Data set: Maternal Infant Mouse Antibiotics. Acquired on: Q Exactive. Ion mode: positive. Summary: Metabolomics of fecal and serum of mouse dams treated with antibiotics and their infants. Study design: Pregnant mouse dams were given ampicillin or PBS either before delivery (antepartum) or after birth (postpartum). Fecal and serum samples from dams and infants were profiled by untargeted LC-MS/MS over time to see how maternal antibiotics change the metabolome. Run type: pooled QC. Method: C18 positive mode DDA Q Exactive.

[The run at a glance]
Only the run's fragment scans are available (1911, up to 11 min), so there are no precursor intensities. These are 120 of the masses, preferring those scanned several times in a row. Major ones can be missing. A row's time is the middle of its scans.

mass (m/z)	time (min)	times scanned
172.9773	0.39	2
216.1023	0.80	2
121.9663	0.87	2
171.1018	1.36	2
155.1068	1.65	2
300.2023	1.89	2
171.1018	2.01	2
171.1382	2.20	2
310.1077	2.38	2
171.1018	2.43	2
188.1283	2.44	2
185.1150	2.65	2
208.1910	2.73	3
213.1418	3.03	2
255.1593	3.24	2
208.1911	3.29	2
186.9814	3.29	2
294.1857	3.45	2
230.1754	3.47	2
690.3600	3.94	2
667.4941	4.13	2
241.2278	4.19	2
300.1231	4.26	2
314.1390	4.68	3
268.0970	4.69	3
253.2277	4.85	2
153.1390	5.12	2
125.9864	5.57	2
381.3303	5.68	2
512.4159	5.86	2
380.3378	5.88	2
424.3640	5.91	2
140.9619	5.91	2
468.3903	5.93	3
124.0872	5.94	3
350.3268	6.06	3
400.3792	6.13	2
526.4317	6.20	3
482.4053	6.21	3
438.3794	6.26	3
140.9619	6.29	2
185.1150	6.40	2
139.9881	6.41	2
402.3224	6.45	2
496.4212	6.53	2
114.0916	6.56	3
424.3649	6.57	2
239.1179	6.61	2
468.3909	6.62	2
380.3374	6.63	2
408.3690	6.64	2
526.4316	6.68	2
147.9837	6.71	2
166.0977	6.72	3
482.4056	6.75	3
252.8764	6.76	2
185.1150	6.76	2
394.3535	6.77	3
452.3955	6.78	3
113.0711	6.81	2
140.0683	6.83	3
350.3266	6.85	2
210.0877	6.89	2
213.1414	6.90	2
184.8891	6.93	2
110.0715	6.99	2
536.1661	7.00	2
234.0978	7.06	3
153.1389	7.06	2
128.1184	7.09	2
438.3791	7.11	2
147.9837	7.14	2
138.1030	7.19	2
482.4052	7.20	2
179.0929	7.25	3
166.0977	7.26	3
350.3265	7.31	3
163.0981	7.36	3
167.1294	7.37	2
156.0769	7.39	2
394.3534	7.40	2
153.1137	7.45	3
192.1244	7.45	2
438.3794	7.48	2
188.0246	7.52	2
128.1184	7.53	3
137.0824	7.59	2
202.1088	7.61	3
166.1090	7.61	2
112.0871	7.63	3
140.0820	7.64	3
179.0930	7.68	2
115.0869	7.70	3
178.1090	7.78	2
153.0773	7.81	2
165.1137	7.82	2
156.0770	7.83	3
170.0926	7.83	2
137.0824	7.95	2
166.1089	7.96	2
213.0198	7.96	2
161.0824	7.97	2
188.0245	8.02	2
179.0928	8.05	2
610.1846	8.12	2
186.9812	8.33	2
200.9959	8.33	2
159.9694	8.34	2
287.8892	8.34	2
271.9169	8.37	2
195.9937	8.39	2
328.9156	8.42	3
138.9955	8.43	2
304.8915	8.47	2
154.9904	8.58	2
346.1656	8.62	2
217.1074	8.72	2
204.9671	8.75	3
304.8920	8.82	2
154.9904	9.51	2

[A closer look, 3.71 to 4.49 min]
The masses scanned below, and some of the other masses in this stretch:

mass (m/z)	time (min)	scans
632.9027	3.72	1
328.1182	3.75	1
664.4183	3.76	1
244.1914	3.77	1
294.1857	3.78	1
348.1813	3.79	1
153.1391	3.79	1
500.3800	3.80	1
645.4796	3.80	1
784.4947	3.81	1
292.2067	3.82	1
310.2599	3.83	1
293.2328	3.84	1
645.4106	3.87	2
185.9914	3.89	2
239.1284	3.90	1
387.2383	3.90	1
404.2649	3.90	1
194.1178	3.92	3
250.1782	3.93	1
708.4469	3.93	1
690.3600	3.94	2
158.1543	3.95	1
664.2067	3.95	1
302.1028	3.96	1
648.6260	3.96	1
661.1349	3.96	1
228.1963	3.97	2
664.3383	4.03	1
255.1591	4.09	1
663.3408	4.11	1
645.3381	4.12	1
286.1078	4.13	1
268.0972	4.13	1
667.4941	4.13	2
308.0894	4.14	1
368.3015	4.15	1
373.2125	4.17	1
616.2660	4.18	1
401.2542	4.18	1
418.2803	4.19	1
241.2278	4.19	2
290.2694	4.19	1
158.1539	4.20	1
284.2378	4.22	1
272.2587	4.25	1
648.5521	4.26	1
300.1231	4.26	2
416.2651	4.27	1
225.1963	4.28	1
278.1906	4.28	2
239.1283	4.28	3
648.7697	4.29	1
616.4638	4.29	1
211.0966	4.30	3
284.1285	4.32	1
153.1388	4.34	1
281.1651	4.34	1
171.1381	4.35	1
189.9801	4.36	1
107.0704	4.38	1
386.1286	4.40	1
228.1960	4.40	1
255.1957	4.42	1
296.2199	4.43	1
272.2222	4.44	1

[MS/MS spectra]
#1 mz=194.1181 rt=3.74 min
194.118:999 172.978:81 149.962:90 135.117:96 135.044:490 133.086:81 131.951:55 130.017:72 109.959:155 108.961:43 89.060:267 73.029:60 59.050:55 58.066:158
Composition C11H16NO2+; not identified further.
Ranked candidates:
  (3-carboxyphenyl)methyl-trimethylazanium, C[N+](C)(C)Cc1cccc(C(=O)O)c1 as [M]+, p=22%
  (4-carboxyphenyl)methyl-trimethylazanium, C[N+](C)(C)Cc1ccc(C(=O)O)cc1 as [M]+, p=17%
  1,3-Benzodioxolylbutanamine, CCC(N)Cc1ccc2c(c1)OCO2 as [M+H]+, p=11%
  C[N+](C)(C)CC(=O)c1ccc(O)cc1 as [M]+ (in silico), p=3%
  other, p=47%
Peak formulas, by exact mass:
  58.066 C3H8N+ (loss of C8H8O2)
  59.050 C3H7O+ (loss of C8H9NO)
  73.029 C3H5O2+ (loss of C8H11N)
  135.044 C8H7O2+ (loss of C3H9N)
  135.117 C10H15+ (loss of CHNO2)
  194.118 precursor

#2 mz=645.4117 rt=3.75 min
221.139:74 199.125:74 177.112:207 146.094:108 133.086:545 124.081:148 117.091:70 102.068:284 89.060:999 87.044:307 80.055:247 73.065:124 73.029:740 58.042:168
By mass alone: 133.086 C6H13O3+, 117.091 C6H13O2+, 89.060 C4H9O2+, 87.044 C4H7O2+, 73.065 C4H9O+, 73.029 C3H5O2+. Often a marker: 133.086 (polyethylene glycol unit), 89.060 (polyethylene glycol unit); isomers are possible.

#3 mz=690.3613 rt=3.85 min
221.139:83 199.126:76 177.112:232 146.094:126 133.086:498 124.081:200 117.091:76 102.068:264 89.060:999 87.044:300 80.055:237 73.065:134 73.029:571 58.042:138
By mass alone: 133.086 C6H13O3+, 117.091 C6H13O2+, 89.060 C4H9O2+, 87.044 C4H7O2+, 73.065 C4H9O+, 73.029 C3H5O2+. Often a marker: 133.086 (polyethylene glycol unit), 89.060 (polyethylene glycol unit); isomers are possible.

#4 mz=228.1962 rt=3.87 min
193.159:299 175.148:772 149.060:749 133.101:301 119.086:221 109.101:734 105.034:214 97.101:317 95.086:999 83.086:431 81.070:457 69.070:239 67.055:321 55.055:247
Composition C13H26NO2+; not identified further.
Peak formulas, by exact mass:
  55.055 C4H7+ (loss of C9H19NO2)
  67.055 C5H7+ (loss of C8H19NO2)
  69.070 C5H9+ (loss of C8H17NO2)
  81.070 C6H9+ (loss of C7H17NO2)
  83.086 C6H11+ (loss of C7H15NO2)
  95.086 C7H11+ (loss of C6H15NO2)
  97.101 C7H13+ (loss of C6H13NO2)
  109.101 C8H13+ (loss of C5H13NO2)
  119.086 C9H11+
  133.101 C10H13+
  175.148 C13H19+ (loss of 2 H2O + NH3)
  193.159 C13H21O+ (loss of H2O + NH3)

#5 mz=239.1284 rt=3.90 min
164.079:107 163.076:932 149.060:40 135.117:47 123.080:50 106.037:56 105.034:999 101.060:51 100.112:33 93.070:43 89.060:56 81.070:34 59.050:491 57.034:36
C13H19O4+; most likely C13H18O4 as [M+H]+. No structure assigned.
Ranked candidates for C13H18O4 [M+H]+:
  2-[2-(2-methoxyethoxy)ethoxy]-1-phenylethanone, COCCOCCOCC(=O)c1ccccc1, p=14%
  1-(2-hydroxypropoxy)propan-2-yl benzoate, CC(O)COCC(C)OC(=O)c1ccccc1, p=9%
  other, p=77%
Peak formulas, by exact mass:
  59.050 C3H7O+ (loss of C10H12O3)
  89.060 C4H9O2+ (loss of C9H10O2)
  93.070 C7H9+ (loss of C6H10O4)
  101.060 C5H9O2+ (loss of C8H10O2)
  105.034 C7H5O+ (loss of C6H14O3)
  123.080 C8H11O+ (loss of C5H8O3)
  135.117 C10H15+ (loss of C3H4O4)
  163.076 C10H11O2+ (loss of C3H8O2)

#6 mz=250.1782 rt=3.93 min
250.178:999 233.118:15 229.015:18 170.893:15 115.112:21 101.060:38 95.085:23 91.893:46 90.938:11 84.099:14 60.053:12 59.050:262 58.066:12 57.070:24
Tentatively 13-aminotridec-8-enoic acid, NCCCCC=CCCCCCCC(=O)O or a related isomer (C13H25NO2, [M+Na]+). Another ion of the same compound would help confirm this.
Peak formulas, by exact mass:
  57.070 C4H9+ (loss of C9H16NNaO2)
  58.066 C3H8N+ (loss of C10H17NaO2)
  59.050 C3H7O+ (loss of C10H18NNaO)
  95.085 C7H11+ (loss of C6H14NNaO2)
  101.060 C5H9O2+ (loss of C8H16NNa)
  115.112 C7H15O+ (loss of C6H10NNaO)
  250.178 precursor

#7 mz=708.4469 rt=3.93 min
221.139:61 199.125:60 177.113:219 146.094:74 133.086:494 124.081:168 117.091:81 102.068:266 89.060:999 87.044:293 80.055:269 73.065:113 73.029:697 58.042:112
Candidate ion formulas, none certain: C35H67NO11P+, score 0.36. By mass alone: 133.086 C6H13O3+, 117.091 C6H13O2+, 89.060 C4H9O2+, 87.044 C4H7O2+, 73.065 C4H9O+, 73.029 C3H5O2+. Often a marker: 133.086 (polyethylene glycol unit), 89.060 (polyethylene glycol unit); isomers are possible.

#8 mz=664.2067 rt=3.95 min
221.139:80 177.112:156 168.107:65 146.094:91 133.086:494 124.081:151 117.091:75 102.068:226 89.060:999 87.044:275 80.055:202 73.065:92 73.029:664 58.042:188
By mass alone: 133.086 C6H13O3+, 117.091 C6H13O2+, 89.060 C4H9O2+, 87.044 C4H7O2+, 73.065 C4H9O+, 73.029 C3H5O2+. Often a marker: 133.086 (polyethylene glycol unit), 89.060 (polyethylene glycol unit); isomers are possible.

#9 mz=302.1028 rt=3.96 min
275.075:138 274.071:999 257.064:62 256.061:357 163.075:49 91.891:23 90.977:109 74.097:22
Best ion formula, uncertain: C16H16NO5+.
Ranked candidates for C16H15NO5 [M+H]+:
  CCOC(=O)c1cn2c(cc1=O)-c1cc(O)c(O)cc1CC2, p=7%
  CCOC(=O)c1cn2c3c(cc(OC)cc3c1=O)C(=O)CC2, p=7%
  other, p=86%
Peak formulas, by exact mass:
  163.075 C10H11O2+ (loss of C6H5NO3)
  256.061 C14H10NO4+ (loss of C2H6O)
  274.071 C14H12NO5+ (loss of C2H4)

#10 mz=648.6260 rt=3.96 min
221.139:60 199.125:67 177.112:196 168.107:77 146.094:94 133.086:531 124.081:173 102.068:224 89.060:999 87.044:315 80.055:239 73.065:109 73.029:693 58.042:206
By mass alone: 133.086 C6H13O3+, 89.060 C4H9O2+, 87.044 C4H7O2+, 73.065 C4H9O+, 73.029 C3H5O2+. Often a marker: 133.086 (polyethylene glycol unit), 89.060 (polyethylene glycol unit); isomers are possible.

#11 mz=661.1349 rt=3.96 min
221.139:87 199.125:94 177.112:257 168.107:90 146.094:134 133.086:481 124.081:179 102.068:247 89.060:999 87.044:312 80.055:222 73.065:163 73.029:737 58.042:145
By mass alone: 133.086 C6H13O3+, 89.060 C4H9O2+, 87.044 C4H7O2+, 73.065 C4H9O+, 73.029 C3H5O2+. Often a marker: 133.086 (polyethylene glycol unit), 89.060 (polyethylene glycol unit); isomers are possible.

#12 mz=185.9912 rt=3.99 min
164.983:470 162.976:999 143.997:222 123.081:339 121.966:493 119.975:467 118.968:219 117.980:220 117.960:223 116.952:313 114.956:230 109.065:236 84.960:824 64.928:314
Likely inorganic or metal-containing ion.

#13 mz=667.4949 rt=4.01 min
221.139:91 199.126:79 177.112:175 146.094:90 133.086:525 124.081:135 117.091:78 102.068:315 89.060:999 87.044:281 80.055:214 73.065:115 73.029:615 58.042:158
By mass alone: 133.086 C6H13O3+, 117.091 C6H13O2+, 89.060 C4H9O2+, 87.044 C4H7O2+, 73.065 C4H9O+, 73.029 C3H5O2+. Often a marker: 133.086 (polyethylene glycol unit), 89.060 (polyethylene glycol unit); isomers are possible.

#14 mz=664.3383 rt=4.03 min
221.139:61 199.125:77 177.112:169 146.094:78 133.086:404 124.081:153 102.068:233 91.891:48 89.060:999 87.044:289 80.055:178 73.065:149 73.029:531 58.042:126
By mass alone: 133.086 C6H13O3+, 89.060 C4H9O2+, 87.044 C4H7O2+, 73.065 C4H9O+, 73.029 C3H5O2+. Often a marker: 133.086 (polyethylene glycol unit), 89.060 (polyethylene glycol unit); isomers are possible.

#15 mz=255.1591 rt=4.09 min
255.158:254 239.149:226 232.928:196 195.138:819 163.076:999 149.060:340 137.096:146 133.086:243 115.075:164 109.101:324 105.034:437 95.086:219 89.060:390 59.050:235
Best ion formula, uncertain: C14H23O4+.
Ranked candidates for C14H22O4 [M+H]+:
  CC(=O)OCC1C(C)C=CC(C)C1COC(C)=O, p=10%
  other, p=90%
Peak formulas, by exact mass:
  59.050 C3H7O+ (loss of C11H16O3)
  95.086 C7H11+ (loss of C7H12O4)
  105.034 C7H5O+
  109.101 C8H13+ (loss of C6H10O4)
  115.075 C6H11O2+ (loss of C8H12O2)
  137.096 C9H13O+ (loss of C5H10O3)
  195.138 C12H19O2+ (loss of C2H4O2)
  255.158 precursor

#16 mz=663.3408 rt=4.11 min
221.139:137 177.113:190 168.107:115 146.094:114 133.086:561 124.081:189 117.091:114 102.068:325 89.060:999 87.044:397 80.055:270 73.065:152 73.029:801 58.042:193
By mass alone: 133.086 C6H13O3+, 117.091 C6H13O2+, 89.060 C4H9O2+, 87.044 C4H7O2+, 73.065 C4H9O+, 73.029 C3H5O2+. Often a marker: 133.086 (polyethylene glycol unit), 89.060 (polyethylene glycol unit); isomers are possible.

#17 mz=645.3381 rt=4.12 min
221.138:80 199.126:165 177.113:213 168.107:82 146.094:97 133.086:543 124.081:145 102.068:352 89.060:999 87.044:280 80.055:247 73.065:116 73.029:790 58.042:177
By mass alone: 133.086 C6H13O3+, 89.060 C4H9O2+, 87.044 C4H7O2+, 73.065 C4H9O+, 73.029 C3H5O2+. Often a marker: 133.086 (polyethylene glycol unit), 89.060 (polyethylene glycol unit); isomers are possible.

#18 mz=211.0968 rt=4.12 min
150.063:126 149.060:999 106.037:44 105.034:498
C11H15O4+; most likely C11H14O4 as [M+H]+. No structure assigned.
Ranked candidates for C11H14O4 [M+H]+:
  2-(2-Hydroxyethoxy)ethyl benzoate, O=C(OCCOCCO)c1ccccc1, p=57%
  other, p=43%
Peak formulas, by exact mass:
  105.034 C7H5O+ (loss of C4H10O3)
  149.060 C9H9O2+ (loss of C2H6O2)

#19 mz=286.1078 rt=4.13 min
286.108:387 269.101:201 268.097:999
Likely Coumarin 343, O=C(O)c1cc2cc3c4c(c2oc1=O)CCCN4CCC3 (C16H15NO4, [M+H]+). Class: Coumarins and derivatives.
Ranked candidates for C16H15NO4 [M+H]+:
  Coumarin 343, O=C(O)c1cc2cc3c4c(c2oc1=O)CCCN4CCC3, p=82%
  other, p=18%
Peak formulas, by exact mass:
  268.097 C16H14NO3+ (loss of H2O)
  286.108 precursor

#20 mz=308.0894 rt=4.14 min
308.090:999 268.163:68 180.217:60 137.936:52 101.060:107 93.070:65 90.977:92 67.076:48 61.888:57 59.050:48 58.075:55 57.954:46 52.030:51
Elutes with scan 19, and the two masses fit one molecule, C16H15NO4, as [M+H]+ there and [M+Na]+ here. That would make the ion C16H15NNaO4+.

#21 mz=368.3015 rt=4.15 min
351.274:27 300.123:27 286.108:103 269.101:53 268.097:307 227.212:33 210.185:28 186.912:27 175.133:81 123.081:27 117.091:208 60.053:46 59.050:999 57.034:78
C18H42NO6+; most likely C18H38O6 as [M+NH4]+. No structure assigned.
Ranked candidates for C18H38O6 [M+NH4]+:
  CCCOC(C)COC(C)COC(C)COC(C)COC(C)CO, p=19%
  CC(O)COC(C)COC(C)COC(C)COC(C)COC(C)C (in silico), p=14%
  CC(C)OC(C)COC(C)COC(C)COC(C)COC(C)CO, p=6%
  CCCOCC(C)OCC(C)OCC(C)OCC(C)OCC(C)O, p=6%
  other, p=55%
Peak formulas, by exact mass:
  57.034 C3H5O+
  59.050 C3H7O+
  117.091 C6H13O2+
  175.133 C9H19O3+

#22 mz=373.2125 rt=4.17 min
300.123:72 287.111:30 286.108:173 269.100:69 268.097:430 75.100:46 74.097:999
Candidate ion formulas, none certain: C21H29N2O4+, score 0.34. By mass alone: 74.097 C4H12N+.

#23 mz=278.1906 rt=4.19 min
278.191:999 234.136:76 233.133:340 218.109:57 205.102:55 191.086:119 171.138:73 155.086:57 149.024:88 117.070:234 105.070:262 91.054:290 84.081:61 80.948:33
Composition C20H24N+; not identified further. Class: Dibenzocycloheptenes.
Peak formulas, by exact mass:
  84.081 C5H10N+ (loss of C15H14)
  91.054 C7H7+ (loss of C13H17N)
  105.070 C8H9+ (loss of C12H15N)
  117.070 C9H9+ (loss of C11H15N)
  155.086 C12H11+ (loss of C8H13N)
  191.086 C15H11+ (loss of C5H13N)
  205.102 C16H13+ (loss of C4H11N)
  218.109 C17H14+•
  233.133 C18H17+ (loss of C2H7N)
  278.191 precursor

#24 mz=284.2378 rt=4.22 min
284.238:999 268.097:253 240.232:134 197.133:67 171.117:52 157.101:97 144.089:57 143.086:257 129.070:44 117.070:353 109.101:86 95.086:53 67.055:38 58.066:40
C20H30N+; most likely C20H29N as [M+H]+. No structure assigned.
Ranked candidates for C20H29N [M+H]+:
  CN(C)CCC=C1c2ccccc2CCC2CCCCC12, p=28%
  other, p=72%
Peak formulas, by exact mass:
  58.066 C3H8N+
  67.055 C5H7+
  95.086 C7H11+ (loss of C13H19N)
  109.101 C8H13+ (loss of C12H17N)
  117.070 C9H9+ (loss of C11H21N)
  129.070 C10H9+ (loss of C10H21N)
  143.086 C11H11+ (loss of C9H19N)
  157.101 C12H13+ (loss of C8H17N)
  171.117 C13H15+ (loss of C7H15N)
  197.133 C15H17+ (loss of C5H13N)
  284.238 precursor

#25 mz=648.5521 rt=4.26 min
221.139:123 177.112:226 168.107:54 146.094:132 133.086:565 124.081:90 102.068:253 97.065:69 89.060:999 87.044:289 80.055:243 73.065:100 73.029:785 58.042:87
By mass alone: 133.086 C6H13O3+, 97.065 C6H9O+, 89.060 C4H9O2+, 87.044 C4H7O2+, 73.065 C4H9O+, 73.029 C3H5O2+. Often a marker: 133.086 (polyethylene glycol unit), 89.060 (polyethylene glycol unit); isomers are possible.

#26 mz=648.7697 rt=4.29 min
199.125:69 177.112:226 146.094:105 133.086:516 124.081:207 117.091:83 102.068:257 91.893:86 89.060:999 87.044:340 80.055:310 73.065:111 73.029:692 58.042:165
By mass alone: 133.086 C6H13O3+, 117.091 C6H13O2+, 89.060 C4H9O2+, 87.044 C4H7O2+, 73.065 C4H9O+, 73.029 C3H5O2+. Often a marker: 133.086 (polyethylene glycol unit), 89.060 (polyethylene glycol unit); isomers are possible.

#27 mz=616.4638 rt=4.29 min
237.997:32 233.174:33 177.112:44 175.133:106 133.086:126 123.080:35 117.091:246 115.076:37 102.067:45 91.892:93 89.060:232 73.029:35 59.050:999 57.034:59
Likely PPG (10), CC(O)COC(C)COC(C)COC(C)COC(C)COC(C)COC(C)COC(C)COC(C)COC(C)CO (C30H62O11, [M+NH4]+).
Ranked candidates for C30H62O11 [M+NH4]+:
  PPG (10), CC(O)COC(C)COC(C)COC(C)COC(C)COC(C)COC(C)COC(C)COC(C)COC(C)CO, p=77%
  CC(O)COC(C)COC(C)COC(C)COC(C)COCC(C)OCC(C)OCC(C)OCC(C)OCC(C)O, p=6%
  other, p=17%
Peak formulas, by exact mass:
  57.034 C3H5O+
  59.050 C3H7O+
  89.060 C4H9O2+ (piece *COC(C)CO)
  117.091 C6H13O2+
  133.086 C6H13O3+
  175.133 C9H19O3+
  177.112 C8H17O4+

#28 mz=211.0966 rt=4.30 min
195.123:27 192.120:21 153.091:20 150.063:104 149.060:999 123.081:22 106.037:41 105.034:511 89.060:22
C11H15O4+; most likely C11H14O4 as [M+H]+. No structure assigned.
Ranked candidates for C11H14O4 [M+H]+:
  2-(2-Hydroxyethoxy)ethyl benzoate, O=C(OCCOCCO)c1ccccc1, p=56%
  other, p=44%
Peak formulas, by exact mass:
  105.034 C7H5O+ (loss of C4H10O3)
  149.060 C9H9O2+ (loss of C2H6O2)

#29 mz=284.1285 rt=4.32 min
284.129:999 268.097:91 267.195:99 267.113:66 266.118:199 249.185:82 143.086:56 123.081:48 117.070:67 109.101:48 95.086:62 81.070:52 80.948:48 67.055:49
Best ion formula, uncertain: C17H18NO3+.
Peak formulas, by exact mass:
  67.055 C5H7+
  81.070 C6H9+
  95.086 C7H11+ (loss of C10H7NO3)
  109.101 C8H13+ (loss of C9H5NO3)
  117.070 C9H9+ (loss of C8H9NO3)
  123.081 C8H11O+ (loss of C9H7NO2)
  143.086 C11H11+ (loss of C6H7NO3)
  266.118 C17H16NO2+ (loss of H2O)
  268.097 C16H14NO3+ (loss of CH4)
  284.129 precursor

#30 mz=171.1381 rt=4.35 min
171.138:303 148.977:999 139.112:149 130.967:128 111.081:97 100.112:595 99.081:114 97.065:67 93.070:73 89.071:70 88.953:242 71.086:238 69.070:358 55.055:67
C10H19O2+; most likely C10H18O2 as [M+H]+. No structure assigned. Some main peaks are unassigned, so the spectrum may be mixed.

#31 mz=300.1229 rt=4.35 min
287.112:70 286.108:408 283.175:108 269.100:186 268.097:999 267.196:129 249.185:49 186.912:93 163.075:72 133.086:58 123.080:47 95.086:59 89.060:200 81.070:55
C17H18NO4+; most likely C17H17NO4 as [M+H]+. No structure assigned.
Peak formulas, by exact mass:
  81.070 C6H9+
  95.086 C7H11+
  123.080 C8H11O+ (loss of C9H7NO3)
  163.075 C10H11O2+ (loss of C7H7NO2)
  268.097 C16H14NO3+ (loss of CH4O)
  286.108 C16H16NO4+ (loss of CH2)

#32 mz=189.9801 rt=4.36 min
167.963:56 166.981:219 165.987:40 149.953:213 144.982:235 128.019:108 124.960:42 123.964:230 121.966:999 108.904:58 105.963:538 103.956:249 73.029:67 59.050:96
Likely inorganic or metal-containing ion.

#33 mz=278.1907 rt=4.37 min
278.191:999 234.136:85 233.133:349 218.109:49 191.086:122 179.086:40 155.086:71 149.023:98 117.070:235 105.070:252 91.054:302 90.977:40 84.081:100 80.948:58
Composition C20H24N+; not identified further.
Peak formulas, by exact mass:
  84.081 C5H10N+ (loss of C15H14)
  91.054 C7H7+ (loss of C13H17N)
  105.070 C8H9+ (loss of C12H15N)
  117.070 C9H9+ (loss of C11H15N)
  155.086 C12H11+ (loss of C8H13N)
  179.086 C14H11+ (loss of C6H13N)
  191.086 C15H11+ (loss of C5H13N)
  218.109 C17H14+•
  233.133 C18H17+ (loss of C2H7N)
  278.191 precursor

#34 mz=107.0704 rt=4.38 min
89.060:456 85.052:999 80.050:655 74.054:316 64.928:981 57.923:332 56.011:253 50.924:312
C4H11O3+; most likely C4H10O3 as [M+H]+. No structure assigned. Some main peaks are unassigned, so the spectrum may be mixed.

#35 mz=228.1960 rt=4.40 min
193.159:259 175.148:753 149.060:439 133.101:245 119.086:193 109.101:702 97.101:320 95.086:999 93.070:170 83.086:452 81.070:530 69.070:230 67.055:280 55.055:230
Composition C13H26NO2+; not identified further.
Peak formulas, by exact mass:
  55.055 C4H7+ (loss of C9H19NO2)
  67.055 C5H7+ (loss of C8H19NO2)
  69.070 C5H9+ (loss of C8H17NO2)
  81.070 C6H9+ (loss of C7H17NO2)
  83.086 C6H11+ (loss of C7H15NO2)
  93.070 C7H9+
  95.086 C7H11+ (loss of C6H15NO2)
  97.101 C7H13+ (loss of C6H13NO2)
  109.101 C8H13+ (loss of C5H13NO2)
  119.086 C9H11+
  133.101 C10H13+
  175.148 C13H19+ (loss of 2 H2O + NH3)
  193.159 C13H21O+ (loss of H2O + NH3)

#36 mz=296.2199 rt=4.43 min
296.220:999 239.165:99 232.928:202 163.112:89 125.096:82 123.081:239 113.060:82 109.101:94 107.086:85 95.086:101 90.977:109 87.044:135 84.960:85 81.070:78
By mass alone: 125.096 C8H13O+, 95.086 C7H11+, 87.044 C4H7O2+, 81.070 C6H9+.

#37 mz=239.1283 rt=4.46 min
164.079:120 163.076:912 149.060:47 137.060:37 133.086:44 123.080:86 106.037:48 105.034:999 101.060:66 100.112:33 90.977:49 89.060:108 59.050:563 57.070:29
C13H19O4+; most likely C13H18O4 as [M+H]+. No structure assigned.
Ranked candidates for C13H18O4 [M+H]+:
  2-[2-(2-methoxyethoxy)ethoxy]-1-phenylethanone, COCCOCCOCC(=O)c1ccccc1, p=14%
  1-(2-hydroxypropoxy)propan-2-yl benzoate, CC(O)COCC(C)OC(=O)c1ccccc1, p=9%
  other, p=77%
Peak formulas, by exact mass:
  59.050 C3H7O+ (loss of C10H12O3)
  89.060 C4H9O2+ (loss of C9H10O2)
  101.060 C5H9O2+ (loss of C8H10O2)
  105.034 C7H5O+ (loss of C6H14O3)
  123.080 C8H11O+ (loss of C5H8O3)
  133.086 C6H13O3+ (loss of C7H6O)
  149.060 C9H9O2+ (loss of C4H10O2)
  163.076 C10H11O2+ (loss of C3H8O2)

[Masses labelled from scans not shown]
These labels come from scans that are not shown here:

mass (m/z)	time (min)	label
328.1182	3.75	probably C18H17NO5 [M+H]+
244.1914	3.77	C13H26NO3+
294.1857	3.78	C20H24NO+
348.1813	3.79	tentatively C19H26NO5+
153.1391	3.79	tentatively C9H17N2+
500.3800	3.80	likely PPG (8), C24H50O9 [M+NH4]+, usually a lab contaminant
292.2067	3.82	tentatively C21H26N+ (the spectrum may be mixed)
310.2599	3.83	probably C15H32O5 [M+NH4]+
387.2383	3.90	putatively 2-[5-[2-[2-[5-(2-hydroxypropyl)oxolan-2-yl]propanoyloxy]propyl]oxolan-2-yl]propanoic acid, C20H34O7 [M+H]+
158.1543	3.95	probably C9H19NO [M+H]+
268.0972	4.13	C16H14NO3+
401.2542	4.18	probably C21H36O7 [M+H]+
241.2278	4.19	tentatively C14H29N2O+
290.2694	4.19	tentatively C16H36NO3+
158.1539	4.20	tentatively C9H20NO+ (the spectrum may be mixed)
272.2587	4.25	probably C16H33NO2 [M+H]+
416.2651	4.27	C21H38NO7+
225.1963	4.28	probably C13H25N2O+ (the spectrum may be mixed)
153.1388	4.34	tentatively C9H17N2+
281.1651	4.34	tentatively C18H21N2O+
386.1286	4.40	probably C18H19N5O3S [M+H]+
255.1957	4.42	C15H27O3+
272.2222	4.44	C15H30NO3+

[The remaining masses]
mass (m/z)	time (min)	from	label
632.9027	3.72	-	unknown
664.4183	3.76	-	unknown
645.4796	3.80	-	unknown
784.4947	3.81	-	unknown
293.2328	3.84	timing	probably [M+H]+ of the molecule that gives 310.2599 (C15H32O5)
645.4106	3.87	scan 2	unknown
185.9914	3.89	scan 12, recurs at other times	probably an inorganic or metal-containing ion (perhaps background, or a peak's tail)
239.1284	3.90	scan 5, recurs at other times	probably C13H18O4 [M+H]+ (perhaps background, or a peak's tail)
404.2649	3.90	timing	probably [M+NH4]+ of the molecule that gives 387.2383 (C20H34O7)
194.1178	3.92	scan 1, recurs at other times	C11H16NO2+ (perhaps background, or a peak's tail)
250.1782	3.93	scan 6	tentatively 13-aminotridec-8-enoic acid or an isomer, C13H25NO2 [M+Na]+
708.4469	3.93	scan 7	unknown
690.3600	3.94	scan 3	unknown
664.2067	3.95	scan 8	unknown
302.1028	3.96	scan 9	tentatively C16H16NO5+
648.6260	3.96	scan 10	unknown
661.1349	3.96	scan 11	unknown
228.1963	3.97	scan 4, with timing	probably [M+H]+ of the molecule that gives 250.1782 (tentatively 13-aminotridec-8-enoic acid or an isomer)
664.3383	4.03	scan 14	unknown
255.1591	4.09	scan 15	tentatively C14H23O4+
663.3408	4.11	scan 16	unknown
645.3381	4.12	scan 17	unknown
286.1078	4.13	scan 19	likely Coumarin 343, C16H15NO4 [M+H]+, usually a lab contaminant
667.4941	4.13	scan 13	unknown
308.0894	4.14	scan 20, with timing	probably [M+Na]+ of the molecule that gives 286.1078 (likely Coumarin 343), usually a lab contaminant
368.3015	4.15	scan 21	probably C18H38O6 [M+NH4]+
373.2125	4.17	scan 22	unknown
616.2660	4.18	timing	probably [2M+NH4]+ of the molecule that gives 300.1231 (C17H17NO4)
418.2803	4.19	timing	probably [M+NH4]+ of the molecule that gives 401.2542 (C21H36O7)
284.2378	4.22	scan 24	probably C20H29N [M+H]+
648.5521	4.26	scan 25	unknown
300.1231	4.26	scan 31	probably C17H17NO4 [M+H]+
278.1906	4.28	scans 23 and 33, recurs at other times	C20H24N+ (perhaps background, or a peak's tail)
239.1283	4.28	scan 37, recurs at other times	probably C13H18O4 [M+H]+ (perhaps background, or a peak's tail)
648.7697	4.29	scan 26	unknown
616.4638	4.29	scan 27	likely PPG (10), C30H62O11 [M+NH4]+, usually a lab contaminant
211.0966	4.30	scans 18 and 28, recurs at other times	probably C11H14O4 [M+H]+ (perhaps background, or a peak's tail)
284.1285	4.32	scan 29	tentatively C17H18NO3+
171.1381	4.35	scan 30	probably C10H18O2 [M+H]+ (the spectrum may be mixed)
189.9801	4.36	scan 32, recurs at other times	probably an inorganic or metal-containing ion (perhaps background, or a peak's tail)
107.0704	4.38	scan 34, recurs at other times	probably C4H10O3 [M+H]+ (the spectrum may be mixed) (perhaps background, or a peak's tail)
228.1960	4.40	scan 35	C13H26NO2+
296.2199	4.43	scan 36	unknown

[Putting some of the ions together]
- At 3.83 min, 2 masses probably come from one molecule, C15H32O5: 310.2599 [M+NH4]+ and 293.2328 [M+H]+.
- At 3.90 min, 2 masses probably come from one molecule, putatively 2-[5-[2-[2-[5-(2-hydroxypropyl)oxolan-2-yl]propanoyloxy]propyl]oxolan-2-yl]propanoic acid (C20H34O7): 387.2383 [M+H]+ and 404.2649 [M+NH4]+.
- At 3.93 min, 2 masses probably come from one molecule, tentatively 13-aminotridec-8-enoic acid or an isomer (C13H25NO2): 250.1782 [M+Na]+ and 228.1963 [M+H]+.
- At 4.13 min, 2 masses probably come from one molecule, likely Coumarin 343 (C16H15NO4), usually a lab contaminant: 286.1078 [M+H]+ and 308.0894 [M+Na]+.
- At 4.18 min, 2 masses probably come from one molecule, C21H36O7: 401.2542 [M+H]+ and 418.2803 [M+NH4]+.
- At 4.26 min, 2 masses probably come from one molecule, C17H17NO4: 300.1231 [M+H]+ and 616.2660 [2M+NH4]+.